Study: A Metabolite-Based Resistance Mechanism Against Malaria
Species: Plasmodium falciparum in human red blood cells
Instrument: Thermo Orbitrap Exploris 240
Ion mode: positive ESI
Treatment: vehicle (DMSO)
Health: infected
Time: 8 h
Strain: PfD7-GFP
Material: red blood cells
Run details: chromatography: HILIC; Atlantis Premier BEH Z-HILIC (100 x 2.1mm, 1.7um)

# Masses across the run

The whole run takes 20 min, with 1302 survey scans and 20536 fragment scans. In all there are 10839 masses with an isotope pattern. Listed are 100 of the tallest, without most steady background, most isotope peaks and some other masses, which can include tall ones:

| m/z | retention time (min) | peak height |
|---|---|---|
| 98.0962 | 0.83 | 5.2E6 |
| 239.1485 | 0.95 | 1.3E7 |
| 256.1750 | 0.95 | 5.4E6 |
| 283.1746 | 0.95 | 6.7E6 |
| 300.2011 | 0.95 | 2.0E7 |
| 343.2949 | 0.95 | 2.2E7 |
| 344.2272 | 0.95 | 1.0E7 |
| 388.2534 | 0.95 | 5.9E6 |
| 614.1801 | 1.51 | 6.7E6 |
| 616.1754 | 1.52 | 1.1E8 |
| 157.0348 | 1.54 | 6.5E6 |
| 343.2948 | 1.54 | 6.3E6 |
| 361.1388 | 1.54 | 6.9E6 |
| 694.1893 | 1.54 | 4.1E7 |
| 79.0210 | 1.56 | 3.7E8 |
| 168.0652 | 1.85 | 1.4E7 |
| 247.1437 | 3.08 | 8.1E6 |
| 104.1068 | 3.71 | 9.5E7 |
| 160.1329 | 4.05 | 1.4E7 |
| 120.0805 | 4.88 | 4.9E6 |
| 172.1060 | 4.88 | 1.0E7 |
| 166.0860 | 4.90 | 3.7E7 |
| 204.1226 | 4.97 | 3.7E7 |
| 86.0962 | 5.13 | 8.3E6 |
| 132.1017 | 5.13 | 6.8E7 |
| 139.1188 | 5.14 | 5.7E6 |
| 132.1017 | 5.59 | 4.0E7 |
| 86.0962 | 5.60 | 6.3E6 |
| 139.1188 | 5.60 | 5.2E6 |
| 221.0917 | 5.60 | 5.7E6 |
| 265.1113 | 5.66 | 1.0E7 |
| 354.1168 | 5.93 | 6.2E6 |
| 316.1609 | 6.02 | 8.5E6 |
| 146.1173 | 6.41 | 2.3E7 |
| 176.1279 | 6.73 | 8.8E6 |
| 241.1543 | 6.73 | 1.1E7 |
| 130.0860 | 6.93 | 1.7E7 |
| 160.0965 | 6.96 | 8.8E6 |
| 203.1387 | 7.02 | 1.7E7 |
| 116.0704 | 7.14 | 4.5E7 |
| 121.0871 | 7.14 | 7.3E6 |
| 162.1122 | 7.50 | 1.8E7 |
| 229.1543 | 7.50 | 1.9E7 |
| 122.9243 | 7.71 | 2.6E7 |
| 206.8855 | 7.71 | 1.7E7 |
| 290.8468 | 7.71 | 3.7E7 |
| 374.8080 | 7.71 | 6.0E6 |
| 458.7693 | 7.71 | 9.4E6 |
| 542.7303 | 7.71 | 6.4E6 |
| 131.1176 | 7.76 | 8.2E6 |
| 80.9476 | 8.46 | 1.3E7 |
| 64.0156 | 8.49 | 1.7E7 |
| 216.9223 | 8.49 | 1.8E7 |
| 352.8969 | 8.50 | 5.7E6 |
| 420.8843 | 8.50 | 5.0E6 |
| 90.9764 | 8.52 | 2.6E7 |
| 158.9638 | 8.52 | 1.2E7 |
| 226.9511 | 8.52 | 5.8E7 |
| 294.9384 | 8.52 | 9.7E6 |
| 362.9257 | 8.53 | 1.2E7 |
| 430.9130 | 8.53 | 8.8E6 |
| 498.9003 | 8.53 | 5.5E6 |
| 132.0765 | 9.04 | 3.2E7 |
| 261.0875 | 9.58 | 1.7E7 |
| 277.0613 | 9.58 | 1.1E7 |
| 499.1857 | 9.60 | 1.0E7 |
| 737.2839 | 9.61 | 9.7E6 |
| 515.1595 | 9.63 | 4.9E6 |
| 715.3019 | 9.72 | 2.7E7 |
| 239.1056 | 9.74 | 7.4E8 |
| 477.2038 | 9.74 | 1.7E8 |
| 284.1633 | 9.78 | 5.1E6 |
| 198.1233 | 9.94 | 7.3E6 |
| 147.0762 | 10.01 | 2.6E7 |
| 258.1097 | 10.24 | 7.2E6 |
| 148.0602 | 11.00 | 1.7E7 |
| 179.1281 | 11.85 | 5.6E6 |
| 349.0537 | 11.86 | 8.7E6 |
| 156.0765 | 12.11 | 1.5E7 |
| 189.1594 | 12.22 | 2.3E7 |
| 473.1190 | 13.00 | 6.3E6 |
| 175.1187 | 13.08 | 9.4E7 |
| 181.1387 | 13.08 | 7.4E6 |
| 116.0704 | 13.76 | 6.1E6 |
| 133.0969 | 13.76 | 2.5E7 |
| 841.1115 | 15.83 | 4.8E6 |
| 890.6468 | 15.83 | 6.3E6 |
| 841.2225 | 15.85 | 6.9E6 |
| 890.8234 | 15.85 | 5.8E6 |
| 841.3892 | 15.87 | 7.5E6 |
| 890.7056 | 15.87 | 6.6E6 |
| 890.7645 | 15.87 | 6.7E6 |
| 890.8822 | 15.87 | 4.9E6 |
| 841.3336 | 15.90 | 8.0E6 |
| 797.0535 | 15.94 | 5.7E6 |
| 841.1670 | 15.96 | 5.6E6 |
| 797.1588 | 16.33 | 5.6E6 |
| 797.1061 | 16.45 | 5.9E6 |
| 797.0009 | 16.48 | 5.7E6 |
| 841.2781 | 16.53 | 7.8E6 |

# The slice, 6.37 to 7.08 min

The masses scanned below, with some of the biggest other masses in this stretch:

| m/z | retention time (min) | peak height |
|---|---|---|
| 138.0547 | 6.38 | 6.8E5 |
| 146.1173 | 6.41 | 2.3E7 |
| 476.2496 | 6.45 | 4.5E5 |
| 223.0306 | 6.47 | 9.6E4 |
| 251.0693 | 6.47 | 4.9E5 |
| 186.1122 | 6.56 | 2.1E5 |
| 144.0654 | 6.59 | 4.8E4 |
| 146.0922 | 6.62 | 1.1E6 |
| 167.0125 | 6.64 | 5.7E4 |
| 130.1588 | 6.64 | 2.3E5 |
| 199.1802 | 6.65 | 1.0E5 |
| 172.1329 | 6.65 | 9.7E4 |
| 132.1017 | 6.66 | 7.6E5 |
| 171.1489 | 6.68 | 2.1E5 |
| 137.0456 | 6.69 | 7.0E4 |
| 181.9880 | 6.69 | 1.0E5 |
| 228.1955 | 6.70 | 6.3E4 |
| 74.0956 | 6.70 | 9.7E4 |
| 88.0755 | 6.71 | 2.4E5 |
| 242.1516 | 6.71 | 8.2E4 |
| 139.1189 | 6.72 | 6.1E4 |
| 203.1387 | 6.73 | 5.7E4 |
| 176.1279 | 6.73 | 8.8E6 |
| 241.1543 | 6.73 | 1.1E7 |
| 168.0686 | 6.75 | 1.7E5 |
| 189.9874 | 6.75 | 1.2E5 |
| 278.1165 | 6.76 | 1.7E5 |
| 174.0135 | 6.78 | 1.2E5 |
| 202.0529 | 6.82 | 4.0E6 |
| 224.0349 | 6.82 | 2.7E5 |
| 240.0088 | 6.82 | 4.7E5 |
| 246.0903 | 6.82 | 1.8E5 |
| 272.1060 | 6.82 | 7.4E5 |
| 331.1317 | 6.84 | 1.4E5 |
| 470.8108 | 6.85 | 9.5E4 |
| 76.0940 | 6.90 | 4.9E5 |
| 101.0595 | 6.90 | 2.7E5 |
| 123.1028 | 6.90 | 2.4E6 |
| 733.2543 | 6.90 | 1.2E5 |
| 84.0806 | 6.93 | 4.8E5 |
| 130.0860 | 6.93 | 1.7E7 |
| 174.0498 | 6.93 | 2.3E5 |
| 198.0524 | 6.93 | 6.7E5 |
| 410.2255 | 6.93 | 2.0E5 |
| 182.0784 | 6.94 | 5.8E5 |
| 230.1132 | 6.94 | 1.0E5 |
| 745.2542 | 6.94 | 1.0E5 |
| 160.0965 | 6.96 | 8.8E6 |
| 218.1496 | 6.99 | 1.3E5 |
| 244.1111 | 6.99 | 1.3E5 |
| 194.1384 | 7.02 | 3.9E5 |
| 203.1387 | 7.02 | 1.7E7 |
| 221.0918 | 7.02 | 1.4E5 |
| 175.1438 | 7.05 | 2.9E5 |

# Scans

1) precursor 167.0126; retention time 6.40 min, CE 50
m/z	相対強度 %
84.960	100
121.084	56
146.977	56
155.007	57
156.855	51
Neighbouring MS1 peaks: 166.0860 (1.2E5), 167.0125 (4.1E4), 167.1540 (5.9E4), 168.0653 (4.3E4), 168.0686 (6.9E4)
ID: Likely inorganic or metal-containing ion. The spectrum may be mixed.

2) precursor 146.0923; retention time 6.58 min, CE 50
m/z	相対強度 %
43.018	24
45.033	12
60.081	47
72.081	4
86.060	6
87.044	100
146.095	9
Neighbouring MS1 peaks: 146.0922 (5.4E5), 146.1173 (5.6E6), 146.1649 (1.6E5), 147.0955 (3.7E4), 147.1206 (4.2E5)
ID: Tentative: 4-guanidinobutanoic acid (C5H11N3O2, [M+H]+), C(CNC(=N)N)CC(=O)O, or a close isomer. Compound class: Organic acids and derivatives > Carboxylic acids and derivatives.
Peak formulas, by exact mass: m/z 87.044 C4H7O2+ | m/z 86.060 C4H8NO+ | m/z 72.081 C4H10N+ | m/z 45.033 C2H5O+ | m/z 43.018 C2H3O+

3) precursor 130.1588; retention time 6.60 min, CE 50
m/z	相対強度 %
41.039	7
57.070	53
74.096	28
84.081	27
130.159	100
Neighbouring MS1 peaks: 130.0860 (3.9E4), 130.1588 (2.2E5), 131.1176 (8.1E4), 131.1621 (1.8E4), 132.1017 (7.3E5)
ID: The ion is C8H20N+. Likely class: Organonitrogen compounds.
Peak formulas, by exact mass: m/z 130.159 C8H20N+ (precursor) | m/z 74.096 C4H12N+ | m/z 57.070 C4H9+ | m/z 41.039 C3H5+

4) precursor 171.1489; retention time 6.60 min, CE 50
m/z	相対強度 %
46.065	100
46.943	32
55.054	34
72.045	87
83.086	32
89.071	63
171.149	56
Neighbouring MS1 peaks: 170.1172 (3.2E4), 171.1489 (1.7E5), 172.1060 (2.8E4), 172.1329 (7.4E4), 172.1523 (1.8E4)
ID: [M+H]+ of C9H18N2O: 3-Cyclohexyl-1,1-dimethylurea, CN(C)C(=O)NC1CCCCC1. Likely class: Organic carbonic acids and derivatives.
Ranked candidates for C9H18N2O [M+H]+: 3-Cyclohexyl-1,1-dimethylurea, CN(C)C(=O)NC1CCCCC1: 0.92 | something else: 0.08
Peak formulas, by exact mass: m/z 171.149 C9H19N2O+ (precursor) | m/z 89.071 C3H9N2O+ | m/z 83.086 C6H11+ (*C1CCCCC1) | m/z 72.045 C3H6NO+ | m/z 55.054 C4H7+ | m/z 46.065 C2H8N+

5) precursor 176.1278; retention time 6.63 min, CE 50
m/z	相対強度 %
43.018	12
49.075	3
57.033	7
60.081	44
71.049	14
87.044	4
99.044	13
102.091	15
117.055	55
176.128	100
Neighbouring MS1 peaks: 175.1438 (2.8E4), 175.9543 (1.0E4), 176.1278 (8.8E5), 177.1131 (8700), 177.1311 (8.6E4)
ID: The ion is C8H18NO3+.
Peak formulas, by exact mass: m/z 176.128 C8H18NO3+ (precursor) | m/z 117.055 C5H9O3+ | m/z 102.091 C5H12NO+ | m/z 99.044 C5H7O2+ | m/z 87.044 C4H7O2+ | m/z 71.049 C4H7O+ | m/z 60.081 C3H10N+ | m/z 57.033 C3H5O+ | m/z 43.018 C2H3O+

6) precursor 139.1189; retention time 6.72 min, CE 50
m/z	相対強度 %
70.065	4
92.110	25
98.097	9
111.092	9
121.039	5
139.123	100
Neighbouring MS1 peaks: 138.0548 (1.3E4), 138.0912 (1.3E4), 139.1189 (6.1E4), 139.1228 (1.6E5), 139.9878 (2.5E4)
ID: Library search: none. No confident formula. The spectrum may be mixed.

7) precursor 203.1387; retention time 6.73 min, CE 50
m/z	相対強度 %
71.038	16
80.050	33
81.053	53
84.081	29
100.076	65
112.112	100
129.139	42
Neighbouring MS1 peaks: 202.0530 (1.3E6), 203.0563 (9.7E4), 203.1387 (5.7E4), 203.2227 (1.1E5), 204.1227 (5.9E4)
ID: Ion formula probably C9H19N2O3+. The spectrum may be mixed.
Peak formulas, by exact mass: m/z 129.139 C7H17N2+ | m/z 112.112 C7H14N+ | m/z 100.076 C5H10NO+ | m/z 84.081 C5H10N+ | m/z 80.050 C5H6N+

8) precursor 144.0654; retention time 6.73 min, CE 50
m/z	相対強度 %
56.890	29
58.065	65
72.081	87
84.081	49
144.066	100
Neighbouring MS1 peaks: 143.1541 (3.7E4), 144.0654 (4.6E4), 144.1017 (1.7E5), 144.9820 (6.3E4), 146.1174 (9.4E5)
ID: Tentatively Trimethadione, CN1C(=O)OC(C)(C)C1=O (C6H9NO3, [M+H]+). The spectrum may be mixed.
Ranked candidates for C6H9NO3 [M+H]+: Trimethadione, CN1C(=O)OC(C)(C)C1=O: 0.60 | something else: 0.40
Peak formulas, by exact mass: m/z 144.066 C6H10NO3+ (precursor) | m/z 72.081 C4H10N+ | m/z 58.065 C3H8N+

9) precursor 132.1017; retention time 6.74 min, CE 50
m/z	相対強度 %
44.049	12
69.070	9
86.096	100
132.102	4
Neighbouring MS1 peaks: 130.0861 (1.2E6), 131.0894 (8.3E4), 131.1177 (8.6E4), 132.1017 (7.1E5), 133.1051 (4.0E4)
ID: [M+H]+ of C6H13NO2; probably Leucine, CC(C)CC(N)C(=O)O or a near isomer. Likely class: Carboxylic acids and derivatives.
Peak formulas, by exact mass: m/z 132.102 C6H14NO2+ (precursor) | m/z 86.096 C5H12N+ | m/z 69.070 C5H9+ | m/z 44.049 C2H6N+

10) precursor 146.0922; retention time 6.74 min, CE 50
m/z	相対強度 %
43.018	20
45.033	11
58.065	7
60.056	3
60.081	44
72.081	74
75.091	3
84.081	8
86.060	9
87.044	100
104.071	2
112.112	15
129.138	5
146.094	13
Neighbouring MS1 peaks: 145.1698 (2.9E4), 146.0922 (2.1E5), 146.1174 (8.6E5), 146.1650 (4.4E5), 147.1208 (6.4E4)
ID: Tentatively 4-guanidinobutanoic acid, NC(N)=NCCCC(=O)O (C5H11N3O2, [M+H]+). Likely class: Carboxylic acids and derivatives. The spectrum may be mixed.
Ranked candidates for C5H11N3O2 [M+H]+: 4-guanidinobutanoic acid, NC(N)=NCCCC(=O)O: 0.61 | something else: 0.39
Peak formulas, by exact mass: m/z 87.044 C4H7O2+ | m/z 86.060 C4H8NO+ | m/z 72.081 C4H10N+ | m/z 60.081 C3H10N+ | m/z 58.065 C3H8N+ | m/z 45.033 C2H5O+ | m/z 43.018 C2H3O+

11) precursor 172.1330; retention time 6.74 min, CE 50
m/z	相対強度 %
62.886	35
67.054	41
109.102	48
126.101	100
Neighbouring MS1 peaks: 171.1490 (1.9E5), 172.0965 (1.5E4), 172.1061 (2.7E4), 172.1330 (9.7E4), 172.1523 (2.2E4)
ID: The ion is C9H18NO2+. Much of the strong signal is not assigned to this ion.

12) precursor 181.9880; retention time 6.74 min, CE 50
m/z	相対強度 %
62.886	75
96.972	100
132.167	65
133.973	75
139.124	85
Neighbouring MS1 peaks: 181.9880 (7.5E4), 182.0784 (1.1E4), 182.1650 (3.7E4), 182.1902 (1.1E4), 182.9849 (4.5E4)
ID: Likely inorganic or metal-containing ion. The spectrum may be mixed.

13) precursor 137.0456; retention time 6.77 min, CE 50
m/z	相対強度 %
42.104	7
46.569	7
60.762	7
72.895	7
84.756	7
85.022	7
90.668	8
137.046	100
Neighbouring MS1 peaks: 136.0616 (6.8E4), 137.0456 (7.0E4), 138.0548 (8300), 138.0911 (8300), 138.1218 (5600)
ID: Ion formula probably C5H5N4O+. This scan alone may not settle the call.

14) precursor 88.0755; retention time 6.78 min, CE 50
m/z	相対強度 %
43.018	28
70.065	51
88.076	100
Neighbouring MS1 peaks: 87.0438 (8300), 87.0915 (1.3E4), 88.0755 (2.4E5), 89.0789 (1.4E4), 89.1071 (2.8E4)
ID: Likely formula C4H9NO ([M+H]+, ion C4H10NO+).
Ranked candidates for C4H9NO [M+H]+: Dimethylacetamide, CC(=O)N(C)C: 0.12 | 3-aminobutan-2-one, CC(=O)C(C)N: 0.07 | pyrrolidin-3-ol, OC1CCNC1: 0.04 | 2-(1-Aziridinyl)ethanol, OCCN1CC1: 0.03 | something else: 0.74
Peak formulas, by exact mass: m/z 88.076 C4H10NO+ (precursor) | m/z 70.065 C4H8N+ | m/z 43.018 C2H3O+

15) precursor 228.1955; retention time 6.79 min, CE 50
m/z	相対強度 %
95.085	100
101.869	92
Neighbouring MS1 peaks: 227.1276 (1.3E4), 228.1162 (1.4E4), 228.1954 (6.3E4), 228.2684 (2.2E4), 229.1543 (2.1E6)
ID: The ion is C13H26NO2+. This scan alone may not settle the call.
Peak formulas, by exact mass: m/z 95.085 C7H11+

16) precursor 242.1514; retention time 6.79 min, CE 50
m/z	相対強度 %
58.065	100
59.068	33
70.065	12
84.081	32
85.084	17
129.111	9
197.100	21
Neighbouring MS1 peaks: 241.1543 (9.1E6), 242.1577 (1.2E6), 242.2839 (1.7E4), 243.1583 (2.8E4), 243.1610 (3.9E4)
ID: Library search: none. No confident formula. By mass alone: 84.081 C5H10N+, 70.065 C4H8N+, 58.065 C3H8N+. Possible markers: 84.081 (lysine or pipecolate immonium). The spectrum may be mixed.

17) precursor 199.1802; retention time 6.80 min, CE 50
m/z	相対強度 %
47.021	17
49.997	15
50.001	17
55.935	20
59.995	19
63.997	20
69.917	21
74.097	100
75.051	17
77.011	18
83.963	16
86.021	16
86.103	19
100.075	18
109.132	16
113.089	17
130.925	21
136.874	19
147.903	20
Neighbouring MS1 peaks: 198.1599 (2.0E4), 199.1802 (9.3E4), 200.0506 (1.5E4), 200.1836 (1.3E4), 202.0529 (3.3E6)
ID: The ion is C11H23N2O+. This scan alone may not settle the call. Much of the strong signal is not assigned to this ion.

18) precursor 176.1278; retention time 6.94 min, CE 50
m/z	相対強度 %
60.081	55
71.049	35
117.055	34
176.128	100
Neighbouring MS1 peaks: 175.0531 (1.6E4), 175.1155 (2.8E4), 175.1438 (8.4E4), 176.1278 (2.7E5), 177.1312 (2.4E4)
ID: The ion is C8H18NO3+.
Peak formulas, by exact mass: m/z 176.128 C8H18NO3+ (precursor) | m/z 117.055 C5H9O3+ | m/z 71.049 C4H7O+ | m/z 60.081 C3H10N+

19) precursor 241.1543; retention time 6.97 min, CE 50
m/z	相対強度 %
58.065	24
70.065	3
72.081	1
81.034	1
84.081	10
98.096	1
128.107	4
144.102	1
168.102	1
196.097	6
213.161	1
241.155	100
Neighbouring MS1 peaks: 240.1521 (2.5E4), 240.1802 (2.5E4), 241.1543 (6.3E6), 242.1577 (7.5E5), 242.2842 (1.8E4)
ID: The ion is C12H21N2O3+. Likely class: Carboxylic acids and derivatives.
Peak formulas, by exact mass: m/z 241.155 C12H21N2O3+ (precursor) | m/z 196.097 C10H14NO3+ | m/z 168.102 C9H14NO2+ | m/z 144.102 C7H14NO2+ | m/z 128.107 C7H14NO+ | m/z 98.096 C6H12N+ | m/z 84.081 C5H10N+ | m/z 70.065 C4H8N+ | m/z 58.065 C3H8N+

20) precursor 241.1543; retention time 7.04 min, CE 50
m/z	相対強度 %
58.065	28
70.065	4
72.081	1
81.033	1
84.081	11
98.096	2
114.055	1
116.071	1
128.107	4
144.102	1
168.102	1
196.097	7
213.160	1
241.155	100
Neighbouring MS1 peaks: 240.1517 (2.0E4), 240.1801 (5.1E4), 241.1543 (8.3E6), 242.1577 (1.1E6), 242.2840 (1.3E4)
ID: The ion is C12H21N2O3+. Likely class: Carboxylic acids and derivatives.
Peak formulas, by exact mass: m/z 241.155 C12H21N2O3+ (precursor) | m/z 196.097 C10H14NO3+ | m/z 168.102 C9H14NO2+ | m/z 144.102 C7H14NO2+ | m/z 128.107 C7H14NO+ | m/z 98.096 C6H12N+ | m/z 84.081 C5H10N+ | m/z 70.065 C4H8N+ | m/z 58.065 C3H8N+

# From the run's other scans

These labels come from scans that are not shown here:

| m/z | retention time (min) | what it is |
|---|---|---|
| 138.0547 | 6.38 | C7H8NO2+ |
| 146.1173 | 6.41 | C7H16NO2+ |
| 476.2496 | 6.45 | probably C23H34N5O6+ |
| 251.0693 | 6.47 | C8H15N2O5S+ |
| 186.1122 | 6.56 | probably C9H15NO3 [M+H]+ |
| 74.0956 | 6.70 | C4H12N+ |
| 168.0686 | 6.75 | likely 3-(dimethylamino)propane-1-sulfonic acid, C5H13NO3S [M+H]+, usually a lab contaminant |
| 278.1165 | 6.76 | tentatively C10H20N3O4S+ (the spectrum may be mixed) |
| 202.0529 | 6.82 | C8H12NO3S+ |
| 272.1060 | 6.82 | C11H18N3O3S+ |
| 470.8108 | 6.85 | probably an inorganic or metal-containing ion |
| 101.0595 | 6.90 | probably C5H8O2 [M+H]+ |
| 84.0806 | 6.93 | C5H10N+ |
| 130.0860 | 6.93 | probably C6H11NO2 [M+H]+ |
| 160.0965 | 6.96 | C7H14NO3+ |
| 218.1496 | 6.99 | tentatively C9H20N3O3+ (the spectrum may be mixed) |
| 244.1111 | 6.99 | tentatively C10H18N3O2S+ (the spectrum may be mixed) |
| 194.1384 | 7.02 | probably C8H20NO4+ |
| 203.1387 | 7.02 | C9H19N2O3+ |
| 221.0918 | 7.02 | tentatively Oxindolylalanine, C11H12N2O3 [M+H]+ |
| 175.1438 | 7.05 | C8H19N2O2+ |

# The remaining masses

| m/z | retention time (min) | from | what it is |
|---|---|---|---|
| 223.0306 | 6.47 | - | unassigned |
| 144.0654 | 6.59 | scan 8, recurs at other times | tentatively Trimethadione, C6H9NO3 [M+H]+ (the spectrum may be mixed) (perhaps background, or a peak's tail) |
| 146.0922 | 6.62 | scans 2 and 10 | tentatively 4-guanidinobutanoic acid or an isomer, C5H11N3O2 [M+H]+ |
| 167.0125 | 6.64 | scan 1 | probably an inorganic or metal-containing ion |
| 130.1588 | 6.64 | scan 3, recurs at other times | C8H20N+ (perhaps background, or a peak's tail) |
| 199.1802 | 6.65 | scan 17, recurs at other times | probably C11H23N2O+ (the spectrum may be mixed) (perhaps background, or a peak's tail) |
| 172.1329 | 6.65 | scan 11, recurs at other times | probably C9H18NO2+ (the spectrum may be mixed) (perhaps background, or a peak's tail) |
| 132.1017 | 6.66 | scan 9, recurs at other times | likely Leucine or an isomer, C6H13NO2 [M+H]+ (perhaps background, or a peak's tail) |
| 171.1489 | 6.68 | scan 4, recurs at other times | 3-Cyclohexyl-1,1-dimethylurea, C9H18N2O [M+H]+ (perhaps background, or a peak's tail) |
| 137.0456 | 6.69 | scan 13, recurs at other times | tentatively C5H5N4O+ (perhaps background, or a peak's tail) |
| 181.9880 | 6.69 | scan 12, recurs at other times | probably an inorganic or metal-containing ion (perhaps background, or a peak's tail) |
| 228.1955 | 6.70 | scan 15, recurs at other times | probably C13H26NO2+ (perhaps background, or a peak's tail) |
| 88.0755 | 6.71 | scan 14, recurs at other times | probably C4H9NO [M+H]+ (perhaps background, or a peak's tail) |
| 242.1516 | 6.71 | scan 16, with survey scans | probably an isotope peak of 241.1543 |
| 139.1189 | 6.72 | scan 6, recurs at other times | unassigned (perhaps background, or a peak's tail) |
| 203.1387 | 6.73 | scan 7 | tentatively C9H19N2O3+ (the spectrum may be mixed) |
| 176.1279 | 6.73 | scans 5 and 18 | C8H18NO3+ |
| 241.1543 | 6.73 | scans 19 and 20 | C12H21N2O3+ |
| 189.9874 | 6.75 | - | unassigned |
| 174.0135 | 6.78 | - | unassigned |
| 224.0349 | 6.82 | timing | probably [M+Na]+ of the molecule that gives 202.0529 (C8H11NO3S) |
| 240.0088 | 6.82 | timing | probably [M+K]+ of the molecule that gives 202.0529 (C8H11NO3S) |
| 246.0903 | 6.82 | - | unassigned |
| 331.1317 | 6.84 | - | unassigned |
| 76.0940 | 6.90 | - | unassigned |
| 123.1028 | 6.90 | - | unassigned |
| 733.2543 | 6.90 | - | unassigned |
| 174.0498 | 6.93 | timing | probably [M+2Na-H]+ of the molecule that gives 130.0860 (C6H11NO2) |
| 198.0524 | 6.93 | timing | probably [M+K]+ of the molecule that gives 160.0965 (C7H13NO3) |
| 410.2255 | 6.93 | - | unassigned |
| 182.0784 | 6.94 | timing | probably [M+Na]+ of the molecule that gives 160.0965 (C7H13NO3) |
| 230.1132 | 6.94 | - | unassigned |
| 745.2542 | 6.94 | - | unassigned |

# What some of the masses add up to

- At 6.82 min, 3 masses probably come from one molecule, C8H11NO3S: 202.0529 [M+H]+, 224.0349 [M+Na]+ and 240.0088 [M+K]+.
- At 6.93 min, 2 masses probably come from one molecule, C6H11NO2: 130.0860 [M+H]+ and 174.0498 [M+2Na-H]+.
- At 6.96 min, 3 masses probably come from one molecule, C7H13NO3: 160.0965 [M+H]+, 182.0784 [M+Na]+ and 198.0524 [M+K]+.